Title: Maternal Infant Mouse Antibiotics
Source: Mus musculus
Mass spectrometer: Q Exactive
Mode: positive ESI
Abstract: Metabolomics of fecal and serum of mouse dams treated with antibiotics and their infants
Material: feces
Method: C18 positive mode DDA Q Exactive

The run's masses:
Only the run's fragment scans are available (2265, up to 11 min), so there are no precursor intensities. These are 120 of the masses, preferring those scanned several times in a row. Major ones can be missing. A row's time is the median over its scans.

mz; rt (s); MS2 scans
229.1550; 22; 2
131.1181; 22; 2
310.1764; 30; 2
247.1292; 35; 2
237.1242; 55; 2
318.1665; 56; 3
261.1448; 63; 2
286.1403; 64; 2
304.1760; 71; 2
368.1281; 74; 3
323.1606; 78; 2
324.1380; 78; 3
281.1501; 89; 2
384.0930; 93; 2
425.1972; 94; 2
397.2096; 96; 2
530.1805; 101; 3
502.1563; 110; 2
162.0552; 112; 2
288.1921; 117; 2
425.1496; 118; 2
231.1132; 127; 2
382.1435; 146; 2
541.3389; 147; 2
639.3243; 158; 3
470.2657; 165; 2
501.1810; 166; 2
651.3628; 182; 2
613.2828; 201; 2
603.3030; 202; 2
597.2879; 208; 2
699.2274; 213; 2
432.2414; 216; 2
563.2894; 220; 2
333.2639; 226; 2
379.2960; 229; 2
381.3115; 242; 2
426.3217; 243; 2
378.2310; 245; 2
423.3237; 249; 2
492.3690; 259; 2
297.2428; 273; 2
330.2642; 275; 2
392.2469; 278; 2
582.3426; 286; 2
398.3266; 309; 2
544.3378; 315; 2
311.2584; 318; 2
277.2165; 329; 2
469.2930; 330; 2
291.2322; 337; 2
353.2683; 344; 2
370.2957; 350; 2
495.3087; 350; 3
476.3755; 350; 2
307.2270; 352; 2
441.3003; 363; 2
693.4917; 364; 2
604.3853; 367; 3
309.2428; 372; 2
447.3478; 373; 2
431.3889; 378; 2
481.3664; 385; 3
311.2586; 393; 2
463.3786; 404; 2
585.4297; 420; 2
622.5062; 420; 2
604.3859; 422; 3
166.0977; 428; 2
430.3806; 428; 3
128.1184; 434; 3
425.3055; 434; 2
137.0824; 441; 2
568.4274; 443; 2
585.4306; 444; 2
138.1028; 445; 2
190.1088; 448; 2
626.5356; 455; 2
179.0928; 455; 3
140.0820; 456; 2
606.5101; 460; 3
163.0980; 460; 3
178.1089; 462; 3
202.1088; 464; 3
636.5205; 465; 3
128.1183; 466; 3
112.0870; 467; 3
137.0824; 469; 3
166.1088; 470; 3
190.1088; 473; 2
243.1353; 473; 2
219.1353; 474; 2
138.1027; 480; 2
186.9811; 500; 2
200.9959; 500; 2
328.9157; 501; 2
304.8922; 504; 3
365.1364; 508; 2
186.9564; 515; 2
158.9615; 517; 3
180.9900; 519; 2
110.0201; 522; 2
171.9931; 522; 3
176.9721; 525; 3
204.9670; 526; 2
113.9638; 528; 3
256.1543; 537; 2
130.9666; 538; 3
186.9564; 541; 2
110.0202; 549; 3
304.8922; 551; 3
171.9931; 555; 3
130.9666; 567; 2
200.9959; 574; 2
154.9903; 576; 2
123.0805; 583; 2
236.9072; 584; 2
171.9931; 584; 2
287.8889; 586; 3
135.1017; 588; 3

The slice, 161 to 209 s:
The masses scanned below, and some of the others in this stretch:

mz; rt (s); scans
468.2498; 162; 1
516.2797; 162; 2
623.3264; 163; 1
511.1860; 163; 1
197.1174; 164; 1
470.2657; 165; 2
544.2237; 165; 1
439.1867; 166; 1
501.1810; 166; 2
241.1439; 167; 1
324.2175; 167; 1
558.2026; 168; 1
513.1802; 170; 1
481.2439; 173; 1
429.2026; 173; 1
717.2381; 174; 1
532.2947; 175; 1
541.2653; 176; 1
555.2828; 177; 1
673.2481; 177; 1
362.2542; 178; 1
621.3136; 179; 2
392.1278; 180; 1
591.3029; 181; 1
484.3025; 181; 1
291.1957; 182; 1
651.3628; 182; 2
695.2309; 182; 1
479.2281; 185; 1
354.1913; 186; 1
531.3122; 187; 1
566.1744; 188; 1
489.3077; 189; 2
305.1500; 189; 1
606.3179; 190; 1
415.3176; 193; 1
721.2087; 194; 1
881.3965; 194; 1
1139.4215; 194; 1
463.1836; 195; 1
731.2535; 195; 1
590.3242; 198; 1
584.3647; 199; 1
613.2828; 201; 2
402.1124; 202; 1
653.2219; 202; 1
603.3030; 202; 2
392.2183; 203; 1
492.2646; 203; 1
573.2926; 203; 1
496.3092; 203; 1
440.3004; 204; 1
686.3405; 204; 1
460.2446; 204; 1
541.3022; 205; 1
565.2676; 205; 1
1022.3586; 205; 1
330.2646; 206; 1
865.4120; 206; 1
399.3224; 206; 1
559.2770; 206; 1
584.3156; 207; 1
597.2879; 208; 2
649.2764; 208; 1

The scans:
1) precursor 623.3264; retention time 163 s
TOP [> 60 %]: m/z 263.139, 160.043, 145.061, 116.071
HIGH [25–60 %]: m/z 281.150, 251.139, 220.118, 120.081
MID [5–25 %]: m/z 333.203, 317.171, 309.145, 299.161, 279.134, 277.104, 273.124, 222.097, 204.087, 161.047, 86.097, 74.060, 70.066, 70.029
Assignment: By mass alone: 145.061 C5H9N2O3+, 120.081 C8H10N+, 116.071 C5H10NO2+, 86.097 C5H12N+, 74.060 C3H8NO+, 70.066 C4H8N+, 70.029 C3H4NO+.

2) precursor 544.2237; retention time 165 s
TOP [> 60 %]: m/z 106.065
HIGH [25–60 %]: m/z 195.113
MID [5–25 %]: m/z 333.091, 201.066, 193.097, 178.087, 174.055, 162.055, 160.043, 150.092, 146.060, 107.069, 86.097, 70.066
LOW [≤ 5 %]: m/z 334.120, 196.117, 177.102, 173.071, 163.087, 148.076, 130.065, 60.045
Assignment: By mass alone: 150.092 C9H12NO+, 106.065 C7H8N+, 86.097 C5H12N+, 70.066 C4H8N+. Candidate ion formulas, none certain: C34H30N3O4+, score 0.44.

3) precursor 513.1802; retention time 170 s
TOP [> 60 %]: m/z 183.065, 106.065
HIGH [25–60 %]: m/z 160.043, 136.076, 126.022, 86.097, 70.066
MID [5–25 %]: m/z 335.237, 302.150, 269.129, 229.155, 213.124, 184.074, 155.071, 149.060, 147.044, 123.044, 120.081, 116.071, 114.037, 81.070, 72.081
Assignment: By mass alone: 155.071 C8H11O3+, 136.076 C8H10NO+, 123.044 C7H7O2+, 120.081 C8H10N+, 116.071 C5H10NO2+, 106.065 C7H8N+, 86.097 C5H12N+, 81.070 C6H9+, 72.081 C4H10N+, 70.066 C4H8N+.

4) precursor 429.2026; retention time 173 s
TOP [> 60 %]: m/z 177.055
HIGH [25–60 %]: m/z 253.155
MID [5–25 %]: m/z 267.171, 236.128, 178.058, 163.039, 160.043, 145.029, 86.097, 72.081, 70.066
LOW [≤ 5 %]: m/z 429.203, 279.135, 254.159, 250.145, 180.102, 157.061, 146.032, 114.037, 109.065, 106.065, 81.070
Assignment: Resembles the [M+H]+ spectrum of Diferuloyl putrescine (COc1cc(C=CC(=O)NCCCCNC(=O)C=Cc2ccc(O)c(OC)c2)ccc1O, m/z 441.2020); the precursor differs by -C. 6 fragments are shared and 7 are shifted. Formula C23H28N2O6, [M+H]+. The formula is firmer than the structure.
Peak formulas, by exact mass:
145.029 = C9H5O2+
177.055 = C10H9O3+
236.128 = C13H18NO3+
253.155 = C13H21N2O3+
279.135 = C14H19N2O4+
429.203 = precursor

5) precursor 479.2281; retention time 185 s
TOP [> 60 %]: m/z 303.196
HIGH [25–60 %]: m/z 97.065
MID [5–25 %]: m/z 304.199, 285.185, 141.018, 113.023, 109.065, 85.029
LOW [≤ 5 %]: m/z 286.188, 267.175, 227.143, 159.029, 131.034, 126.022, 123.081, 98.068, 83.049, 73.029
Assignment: Likely formula C25H34O9 ([M+H]+, ion C25H35O9+). (p = 0.98). Class: Steroids and steroid derivatives.
Peak formulas, by exact mass:
85.029 = C4H5O2+
97.065 = C6H9O+
109.065 = C7H9O+
113.023 = C5H5O3+
141.018 = C6H5O4+
267.175 = C19H23O+
285.185 = C19H25O2+
303.196 = C19H27O3+
Chance of each structure for C25H34O9 [M+H]+:
4-Hadg, CC12CCC3C(CCC4=C(OC5OC(C(=O)O)C(O)C(O)C5O)C(=O)CCC43C)C1CCC2=O, p=7%
CC12CCC(=O)C=C1CCC1C2CCC2(C)C(OC3OC(C(=O)O)C(O)C(O)C3O)C(=O)CC12 (in silico), p=3%
not listed, p=90%

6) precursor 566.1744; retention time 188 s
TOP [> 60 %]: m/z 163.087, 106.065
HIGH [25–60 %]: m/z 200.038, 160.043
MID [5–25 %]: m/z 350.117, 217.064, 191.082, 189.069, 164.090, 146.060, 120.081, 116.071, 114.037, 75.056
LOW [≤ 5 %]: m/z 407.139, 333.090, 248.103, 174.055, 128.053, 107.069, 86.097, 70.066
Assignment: Likely formula C24H31N5O7S2 ([M+H]+, ion C24H32N5O7S2+). (p = 0.98).
Peak formulas, by exact mass:
70.066 = C4H8N+
75.056 = C2H7N2O+
86.097 = C5H12N+
106.065 = C7H8N+
114.037 = C5H8NS+
116.071 = C5H10NO2+
120.081 = C8H10N+
128.053 = C6H10NS+
146.060 = C9H8NO+
160.043 = C6H10NO2S+
163.087 = C9H11N2O+
174.055 = C10H8NO2+
191.082 = C10H11N2O2+
200.038 = C8H10NO3S+
248.103 = C12H14N3O3+
407.139 = C18H23N4O5S+
Chance of each structure for C24H31N5O7S2 [M+H]+:
CC1(C)SC(C(NC(=O)C(N)c2ccccc2)C(=O)NC2C(=O)N3C2SC(C)(C)C3C(=O)O)NC1C(=O)O (in silico), p=12%
not listed, p=88%

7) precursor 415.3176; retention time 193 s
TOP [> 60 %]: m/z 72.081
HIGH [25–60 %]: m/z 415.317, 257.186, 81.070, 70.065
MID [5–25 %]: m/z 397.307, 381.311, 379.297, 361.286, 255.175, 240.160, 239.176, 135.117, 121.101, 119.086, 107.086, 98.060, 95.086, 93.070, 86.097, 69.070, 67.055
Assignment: Likely formula C22H42N2O5 ([M+H]+, ion C22H43N2O5+). (p = 0.85).
Peak formulas, by exact mass:
67.055 = C5H7+
69.070 = C5H9+
70.065 = C4H8N+
72.081 = C4H10N+
81.070 = C6H9+
86.097 = C5H12N+
93.070 = C7H9+
95.086 = C7H11+
98.060 = C5H8NO+
107.086 = C8H11+
119.086 = C9H11+
121.101 = C9H13+
135.117 = C10H15+
239.176 = C13H23N2O2+
240.160 = C13H22NO3+
257.186 = C13H25N2O3+
361.286 = C22H37N2O2+
397.307 = C22H41N2O4+
415.317 = precursor

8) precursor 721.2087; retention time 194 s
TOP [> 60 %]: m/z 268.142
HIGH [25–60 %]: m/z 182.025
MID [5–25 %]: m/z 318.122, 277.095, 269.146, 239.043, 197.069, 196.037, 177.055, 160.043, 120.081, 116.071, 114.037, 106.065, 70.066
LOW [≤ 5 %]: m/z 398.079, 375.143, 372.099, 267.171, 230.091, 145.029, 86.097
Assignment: By mass alone: 120.081 C8H10N+, 116.071 C5H10NO2+, 106.065 C7H8N+, 70.066 C4H8N+.

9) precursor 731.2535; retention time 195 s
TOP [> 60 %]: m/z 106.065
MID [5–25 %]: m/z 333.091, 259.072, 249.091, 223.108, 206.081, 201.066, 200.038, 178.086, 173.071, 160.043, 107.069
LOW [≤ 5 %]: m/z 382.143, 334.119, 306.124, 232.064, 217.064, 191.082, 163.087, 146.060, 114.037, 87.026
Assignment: Composition C33H43N6O9S2+; not identified further. (p = 0.92). Class: Carboxylic acids and derivatives.
Peak formulas, by exact mass:
106.065 = C7H8N+
160.043 = C6H10NO2S+
163.087 = C9H11N2O+
173.071 = C10H9N2O+
178.086 = C10H12NO2+
200.038 = C8H10NO3S+
206.081 = C11H12NO3+
223.108 = C11H15N2O3+

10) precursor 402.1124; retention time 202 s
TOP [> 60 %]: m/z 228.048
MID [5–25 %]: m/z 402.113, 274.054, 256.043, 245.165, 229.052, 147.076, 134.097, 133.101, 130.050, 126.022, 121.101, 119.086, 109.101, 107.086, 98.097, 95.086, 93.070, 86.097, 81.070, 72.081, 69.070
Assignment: Formula only (level 4): C19H19N3O5S, [M+H]+.
Peak formulas, by exact mass:
69.070 = C5H9+
72.081 = C4H10N+
81.070 = C6H9+
86.097 = C5H12N+
93.070 = C7H9+
95.086 = C7H11+
98.097 = C6H12N+
107.086 = C8H11+
109.101 = C8H13+
119.086 = C9H11+
121.101 = C9H13+
126.022 = C2H8NO3S+
130.050 = C5H8NO3+
133.101 = C10H13+
134.097 = C9H12N+
147.076 = C5H11N2O3+
228.048 = C13H10NOS+
256.043 = C14H10NO2S+
274.054 = C14H12NO3S+
402.113 = precursor

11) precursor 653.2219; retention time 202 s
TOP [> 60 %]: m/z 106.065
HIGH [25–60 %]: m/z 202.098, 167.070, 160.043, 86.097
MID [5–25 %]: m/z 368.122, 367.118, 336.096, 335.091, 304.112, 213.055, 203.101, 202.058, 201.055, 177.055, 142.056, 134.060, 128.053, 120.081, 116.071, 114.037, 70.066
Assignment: By mass alone: 167.070 C9H11O3+, 120.081 C8H10N+, 116.071 C5H10NO2+, 106.065 C7H8N+, 86.097 C5H12N+, 70.066 C4H8N+.

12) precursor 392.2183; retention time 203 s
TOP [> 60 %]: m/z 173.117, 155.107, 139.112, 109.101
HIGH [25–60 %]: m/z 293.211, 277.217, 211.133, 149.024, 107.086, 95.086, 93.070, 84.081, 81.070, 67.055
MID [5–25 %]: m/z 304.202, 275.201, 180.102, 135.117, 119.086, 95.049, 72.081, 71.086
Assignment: Formula only (level 4): C20H29N3O5, [M+H]+.
Peak formulas, by exact mass:
67.055 = C5H7+
71.086 = C5H11+
72.081 = C4H10N+
81.070 = C6H9+
84.081 = C5H10N+
93.070 = C7H9+
95.049 = C6H7O+
95.086 = C7H11+
107.086 = C8H11+
109.101 = C8H13+
119.086 = C9H11+
135.117 = C10H15+
139.112 = C9H15O+
149.024 = C8H5O3+
155.107 = C9H15O2+
173.117 = C9H17O3+
180.102 = C10H14NO2+
211.133 = C12H19O3+
275.201 = C18H27O2+
277.217 = C18H29O2+
293.211 = C18H29O3+
304.202 = C17H26N3O2+

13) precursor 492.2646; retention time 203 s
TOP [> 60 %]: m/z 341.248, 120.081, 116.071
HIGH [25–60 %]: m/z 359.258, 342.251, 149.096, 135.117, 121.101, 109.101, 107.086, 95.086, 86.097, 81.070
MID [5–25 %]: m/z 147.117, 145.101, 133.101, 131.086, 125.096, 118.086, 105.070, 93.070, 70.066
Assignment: Tentative composition C23H42NO8S+. This scan alone may not settle the call. (p = 0.72).
Peak formulas, by exact mass:
81.070 = C6H9+
93.070 = C7H9+
95.086 = C7H11+
105.070 = C8H9+
107.086 = C8H11+
109.101 = C8H13+
121.101 = C9H13+
125.096 = C8H13O+
131.086 = C10H11+
133.101 = C10H13+
135.117 = C10H15+
145.101 = C11H13+
147.117 = C11H15+
149.096 = C10H13O+

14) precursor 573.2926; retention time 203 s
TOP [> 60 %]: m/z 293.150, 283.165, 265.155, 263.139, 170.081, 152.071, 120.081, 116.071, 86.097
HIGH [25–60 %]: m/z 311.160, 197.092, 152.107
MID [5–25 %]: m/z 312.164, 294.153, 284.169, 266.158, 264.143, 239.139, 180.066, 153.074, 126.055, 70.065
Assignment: Tentative composition C29H41N4O8+. This ion alone may not settle the call. (p = 0.71).
Peak formulas, by exact mass:
70.065 = C4H8N+
86.097 = C5H12N+
116.071 = C5H10NO2+
120.081 = C8H10N+
126.055 = C6H8NO2+
152.071 = C8H10NO2+
152.107 = C9H14NO+
170.081 = C8H12NO3+
180.066 = C9H10NO3+
197.092 = C9H13N2O3+
239.139 = C12H19N2O3+
263.139 = C14H19N2O3+
265.155 = C14H21N2O3+
283.165 = C14H23N2O4+
293.150 = C15H21N2O4+
311.160 = C15H23N2O5+

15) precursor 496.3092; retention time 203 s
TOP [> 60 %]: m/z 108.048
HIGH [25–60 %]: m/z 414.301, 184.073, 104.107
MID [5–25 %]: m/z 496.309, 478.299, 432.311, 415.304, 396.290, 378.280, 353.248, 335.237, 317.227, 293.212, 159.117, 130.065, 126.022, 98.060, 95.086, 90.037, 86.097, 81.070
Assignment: Precursor ion composition C27H46NO5S+; no structure assigned.
Peak formulas, by exact mass:
81.070 = C6H9+
86.097 = C5H12N+
90.037 = C3H8NS+
95.086 = C7H11+
98.060 = C5H8NO+
104.107 = C5H14NO+
108.048 = C3H10NOS+
126.022 = C2H8NO3S+
130.065 = C9H8N+
159.117 = C12H15+
293.212 = C18H29O3+
317.227 = C24H29+
335.237 = C24H31O+
353.248 = C24H33O2+
378.280 = C26H36NO+
396.290 = C26H38NO2+
414.301 = C26H40NO3+
432.311 = C26H42NO4+
478.299 = C27H44NO4S+
496.309 = precursor

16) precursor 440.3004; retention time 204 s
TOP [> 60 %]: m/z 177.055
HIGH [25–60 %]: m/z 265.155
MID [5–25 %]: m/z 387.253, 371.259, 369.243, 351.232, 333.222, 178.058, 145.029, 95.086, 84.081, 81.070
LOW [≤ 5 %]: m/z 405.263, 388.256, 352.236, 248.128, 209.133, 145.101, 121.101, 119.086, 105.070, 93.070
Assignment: Likely formula C24H38O6 ([M+NH4]+, ion C24H42NO6+). (p = 0.89). Class: Steroids and steroid derivatives. This scan alone may not settle the call.
Peak formulas, by exact mass:
81.070 = C6H9+
95.086 = C7H11+
121.101 = C9H13+
145.029 = C9H5O2+
145.101 = C11H13+
177.055 = C10H9O3+
209.133 = C16H17+
351.232 = C24H31O2+
369.243 = C24H33O3+
387.253 = C24H35O4+
405.263 = C24H37O5+
Chance of each structure for C24H38O6 [M+NH4]+:
CC(CCC(=O)O)C1CCC2C3C(=O)C(O)C4CC(O)CCC4(C)C3CC(O)C12C, p=6%
CC(CCC(=O)O)C1CCC2C3C(O)CC4CC(O)CCC4(C)C3C(O)C(=O)C12C, p=4%
not listed, p=90%

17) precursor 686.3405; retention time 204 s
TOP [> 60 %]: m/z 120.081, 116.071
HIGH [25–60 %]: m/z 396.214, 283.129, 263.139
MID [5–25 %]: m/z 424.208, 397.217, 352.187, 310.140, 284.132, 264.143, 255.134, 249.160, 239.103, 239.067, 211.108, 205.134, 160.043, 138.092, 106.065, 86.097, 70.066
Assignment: By mass alone: 138.092 C8H12NO+, 120.081 C8H10N+, 116.071 C5H10NO2+, 106.065 C7H8N+, 86.097 C5H12N+, 70.066 C4H8N+.

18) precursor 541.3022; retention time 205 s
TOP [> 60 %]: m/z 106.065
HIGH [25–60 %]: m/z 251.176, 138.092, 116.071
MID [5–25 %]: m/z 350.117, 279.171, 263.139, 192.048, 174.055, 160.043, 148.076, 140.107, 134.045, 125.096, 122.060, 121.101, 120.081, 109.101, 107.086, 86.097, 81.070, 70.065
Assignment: Tentative composition C29H41N4O6+. This scan alone may not settle the call. (p = 0.73).
Peak formulas, by exact mass:
70.065 = C4H8N+
81.070 = C6H9+
86.097 = C5H12N+
106.065 = C7H8N+
107.086 = C8H11+
109.101 = C8H13+
116.071 = C5H10NO2+
120.081 = C8H10N+
121.101 = C9H13+
122.060 = C7H8NO+
125.096 = C8H13O+
134.045 = C4H8NO4+
138.092 = C8H12NO+
140.107 = C8H14NO+
148.076 = C9H10NO+
174.055 = C10H8NO2+
251.176 = C14H23N2O2+
263.139 = C14H19N2O3+
279.171 = C15H23N2O3+

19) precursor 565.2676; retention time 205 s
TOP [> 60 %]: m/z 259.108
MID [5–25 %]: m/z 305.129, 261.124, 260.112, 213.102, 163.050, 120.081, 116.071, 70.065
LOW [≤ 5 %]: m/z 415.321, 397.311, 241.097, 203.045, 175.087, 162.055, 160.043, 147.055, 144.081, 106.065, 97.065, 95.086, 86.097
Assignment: By mass alone: 120.081 C8H10N+, 116.071 C5H10NO2+, 70.065 C4H8N+.

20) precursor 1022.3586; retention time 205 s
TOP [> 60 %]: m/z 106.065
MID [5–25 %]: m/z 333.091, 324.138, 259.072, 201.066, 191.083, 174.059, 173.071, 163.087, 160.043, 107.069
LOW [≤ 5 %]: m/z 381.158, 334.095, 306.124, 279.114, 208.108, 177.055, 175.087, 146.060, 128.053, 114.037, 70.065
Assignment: [M+H]+ of C47H59N9O11S3; a weak lead is CC1(C)SC(CNC(=O)C(NC(=O)C(NC(=O)C(NC(=O)C(NC(=O)C(N)c2ccccc2)C2NC(C(=O)O)C(C)(C)S2)c2ccccc2)C2NC(C(=O)O)C(C)(C)S2)c2ccccc2)NC1C(=O)O or something close to it. (p = 0.54).
Peak formulas, by exact mass:
70.065 = C4H8N+
106.065 = C7H8N+
128.053 = C6H10NS+
146.060 = C9H8NO+
160.043 = C6H10NO2S+
163.087 = C9H11N2O+
173.071 = C10H9N2O+
174.059 = C7H12NO2S+
175.087 = C10H11N2O+
279.114 = C10H15N8S+

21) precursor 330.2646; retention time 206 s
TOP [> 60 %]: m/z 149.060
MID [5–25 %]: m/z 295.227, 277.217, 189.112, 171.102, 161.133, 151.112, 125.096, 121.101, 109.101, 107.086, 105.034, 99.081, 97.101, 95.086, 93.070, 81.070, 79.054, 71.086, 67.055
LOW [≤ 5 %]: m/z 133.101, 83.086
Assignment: Composition C18H36NO4+; not identified further. This scan alone may not settle the call. (p = 0.97).
Peak formulas, by exact mass:
67.055 = C5H7+
71.086 = C5H11+
79.054 = C6H7+
81.070 = C6H9+
83.086 = C6H11+
93.070 = C7H9+
95.086 = C7H11+
97.101 = C7H13+
99.081 = C6H11O+
105.034 = C7H5O+
107.086 = C8H11+
109.101 = C8H13+
121.101 = C9H13+
125.096 = C8H13O+
133.101 = C10H13+
149.060 = C9H9O2+
151.112 = C10H15O+
161.133 = C12H17+
171.102 = C9H15O3+
189.112 = C9H17O4+
277.217 = C18H29O2+
295.227 = C18H31O3+

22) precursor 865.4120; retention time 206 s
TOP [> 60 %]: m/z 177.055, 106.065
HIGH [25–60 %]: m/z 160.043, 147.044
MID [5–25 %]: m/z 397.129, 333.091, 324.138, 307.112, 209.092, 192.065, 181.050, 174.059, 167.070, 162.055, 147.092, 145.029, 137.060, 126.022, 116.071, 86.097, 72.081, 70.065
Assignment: By mass alone: 167.070 C9H11O3+, 147.092 C9H11N2+, 137.060 C8H9O2+, 116.071 C5H10NO2+, 106.065 C7H8N+, 86.097 C5H12N+, 72.081 C4H10N+, 70.065 C4H8N+.

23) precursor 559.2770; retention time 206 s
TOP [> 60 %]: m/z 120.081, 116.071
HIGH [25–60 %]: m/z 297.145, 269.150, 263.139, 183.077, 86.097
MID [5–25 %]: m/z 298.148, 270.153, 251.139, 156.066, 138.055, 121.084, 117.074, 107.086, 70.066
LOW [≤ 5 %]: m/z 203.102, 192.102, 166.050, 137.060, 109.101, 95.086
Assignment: By mass alone: 156.066 C7H10NO3+, 138.055 C7H8NO2+, 120.081 C8H10N+, 116.071 C5H10NO2+, 107.086 C8H11+, 86.097 C5H12N+, 70.066 C4H8N+. Candidate ion formulas, none certain: C28H39N4O8+, score 0.15.

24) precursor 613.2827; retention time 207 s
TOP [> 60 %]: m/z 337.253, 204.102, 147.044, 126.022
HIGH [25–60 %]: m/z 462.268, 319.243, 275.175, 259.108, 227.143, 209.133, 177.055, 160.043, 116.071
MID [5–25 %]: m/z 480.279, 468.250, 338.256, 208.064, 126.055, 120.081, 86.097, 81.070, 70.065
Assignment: [M+NH4]+ of C26H45NO10S2; a weak lead is 3-Sulfocholyltaurine, CC(CCC(=O)NCCS(=O)(=O)O)C1CCC2C3C(O)CC4CC(OS(=O)(=O)O)CCC4(C)C3CC(O)C12C or something close to it. (p = 0.52). Class: Steroids and steroid derivatives.
Peak formulas, by exact mass:
70.065 = C4H8N+
81.070 = C6H9+
86.097 = C5H12N+
116.071 = C5H10NO2+
120.081 = C8H10N+
126.022 = C2H8NO3S+
126.055 = C6H8NO2+
147.044 = C9H7O2+
160.043 = C6H10NO2S+
177.055 = C10H9O3+
204.102 = C12H14NO2+
208.064 = C7H14NO4S+
227.143 = C16H19O+
259.108 = C14H15N2O3+
275.175 = C16H23N2O2+
Chance of each structure for C26H45NO10S2 [M+NH4]+:
3-Sulfocholyltaurine, CC(CCC(=O)NCCS(=O)(=O)O)C1CCC2C3C(O)CC4CC(OS(=O)(=O)O)CCC4(C)C3CC(O)C12C, p=11%
CC(CCC(=O)NCCS(=O)(=O)O)C1CCC2C3C(OS(=O)(=O)O)CC4CC(O)CCC4(C)C3CC(O)C12C, p=5%
not listed, p=84%

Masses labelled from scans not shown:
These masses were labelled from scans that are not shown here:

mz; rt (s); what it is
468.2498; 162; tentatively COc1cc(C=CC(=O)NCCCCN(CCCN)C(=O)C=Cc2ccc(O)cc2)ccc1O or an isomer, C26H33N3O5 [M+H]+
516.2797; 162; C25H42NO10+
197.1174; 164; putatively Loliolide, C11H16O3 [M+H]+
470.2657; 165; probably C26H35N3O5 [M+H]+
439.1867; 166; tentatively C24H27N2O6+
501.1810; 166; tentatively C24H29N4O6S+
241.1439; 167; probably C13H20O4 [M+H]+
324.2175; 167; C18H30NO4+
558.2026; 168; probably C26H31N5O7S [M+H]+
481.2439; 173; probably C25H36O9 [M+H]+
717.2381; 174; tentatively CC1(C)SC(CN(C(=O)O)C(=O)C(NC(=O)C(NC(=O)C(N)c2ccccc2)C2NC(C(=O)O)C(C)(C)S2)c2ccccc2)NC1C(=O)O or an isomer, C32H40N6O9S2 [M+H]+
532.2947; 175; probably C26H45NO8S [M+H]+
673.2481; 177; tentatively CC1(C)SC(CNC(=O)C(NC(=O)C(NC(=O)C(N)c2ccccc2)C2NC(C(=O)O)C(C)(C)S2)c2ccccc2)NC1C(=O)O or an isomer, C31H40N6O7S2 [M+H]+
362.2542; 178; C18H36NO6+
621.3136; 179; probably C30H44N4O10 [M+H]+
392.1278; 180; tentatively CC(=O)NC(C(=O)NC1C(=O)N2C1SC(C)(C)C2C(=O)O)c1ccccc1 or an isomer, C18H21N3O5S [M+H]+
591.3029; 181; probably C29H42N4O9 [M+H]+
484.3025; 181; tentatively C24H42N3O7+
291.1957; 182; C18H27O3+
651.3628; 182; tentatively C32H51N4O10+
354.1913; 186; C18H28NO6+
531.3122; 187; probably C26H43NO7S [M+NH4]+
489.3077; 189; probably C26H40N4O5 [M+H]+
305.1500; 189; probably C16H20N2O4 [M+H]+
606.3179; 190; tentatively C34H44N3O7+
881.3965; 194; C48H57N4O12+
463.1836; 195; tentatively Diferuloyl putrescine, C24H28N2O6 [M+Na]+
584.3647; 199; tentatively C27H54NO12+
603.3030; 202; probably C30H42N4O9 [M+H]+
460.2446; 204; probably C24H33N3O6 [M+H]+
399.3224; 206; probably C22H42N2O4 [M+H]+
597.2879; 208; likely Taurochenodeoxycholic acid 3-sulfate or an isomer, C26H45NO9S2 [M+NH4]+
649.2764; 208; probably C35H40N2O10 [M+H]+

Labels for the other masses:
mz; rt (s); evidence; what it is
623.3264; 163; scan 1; unlabelled
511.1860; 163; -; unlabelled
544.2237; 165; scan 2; unlabelled
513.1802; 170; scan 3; unlabelled
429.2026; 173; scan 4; probably C23H28N2O6 [M+H]+
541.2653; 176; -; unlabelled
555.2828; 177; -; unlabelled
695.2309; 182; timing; probably [M+Na]+ of the molecule that gives 673.2481 (C31H40N6O7S2)
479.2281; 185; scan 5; probably C25H34O9 [M+H]+
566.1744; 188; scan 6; probably C24H31N5O7S2 [M+H]+
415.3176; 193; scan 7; probably C22H42N2O5 [M+H]+
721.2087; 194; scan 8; unlabelled
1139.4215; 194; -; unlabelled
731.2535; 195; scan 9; C33H43N6O9S2+
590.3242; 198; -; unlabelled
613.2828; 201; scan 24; tentatively 3-Sulfocholyltaurine or an isomer, C26H45NO10S2 [M+NH4]+
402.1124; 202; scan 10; probably C19H19N3O5S [M+H]+
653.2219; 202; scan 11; unlabelled
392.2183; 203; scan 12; probably C20H29N3O5 [M+H]+
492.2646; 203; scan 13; tentatively C23H42NO8S+
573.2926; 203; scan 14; tentatively C29H41N4O8+
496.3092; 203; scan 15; C27H46NO5S+
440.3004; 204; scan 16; probably C24H38O6 [M+NH4]+
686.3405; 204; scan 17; unlabelled
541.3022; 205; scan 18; tentatively C29H41N4O6+
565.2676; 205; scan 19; unlabelled
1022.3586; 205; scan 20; tentatively CC1(C)SC(CNC(=O)C(NC(=O)C(NC(=O)C(NC(=O)C(NC(=O)C(N)c2ccccc2)C2NC(C(=O)O)C(C)(C)S2)c2ccccc2)C2NC(C(=O)O)C(C)(C)S2)c2ccccc2)NC1C(=O)O or an isomer, C47H59N9O11S3 [M+H]+
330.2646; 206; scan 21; probably C18H36NO4+
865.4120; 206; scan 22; unlabelled
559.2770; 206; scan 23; unlabelled
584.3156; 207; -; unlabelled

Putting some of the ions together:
- At 177 s, 2 masses probably come from one molecule, tentatively CC1(C)SC(CNC(=O)C(NC(=O)C(NC(=O)C(N)c2ccccc2)C2NC(C(=O)O)C(C)(C)S2)c2ccccc2)NC1C(=O)O or an isomer (C31H40N6O7S2): 673.2481 [M+H]+ and 695.2309 [M+Na]+.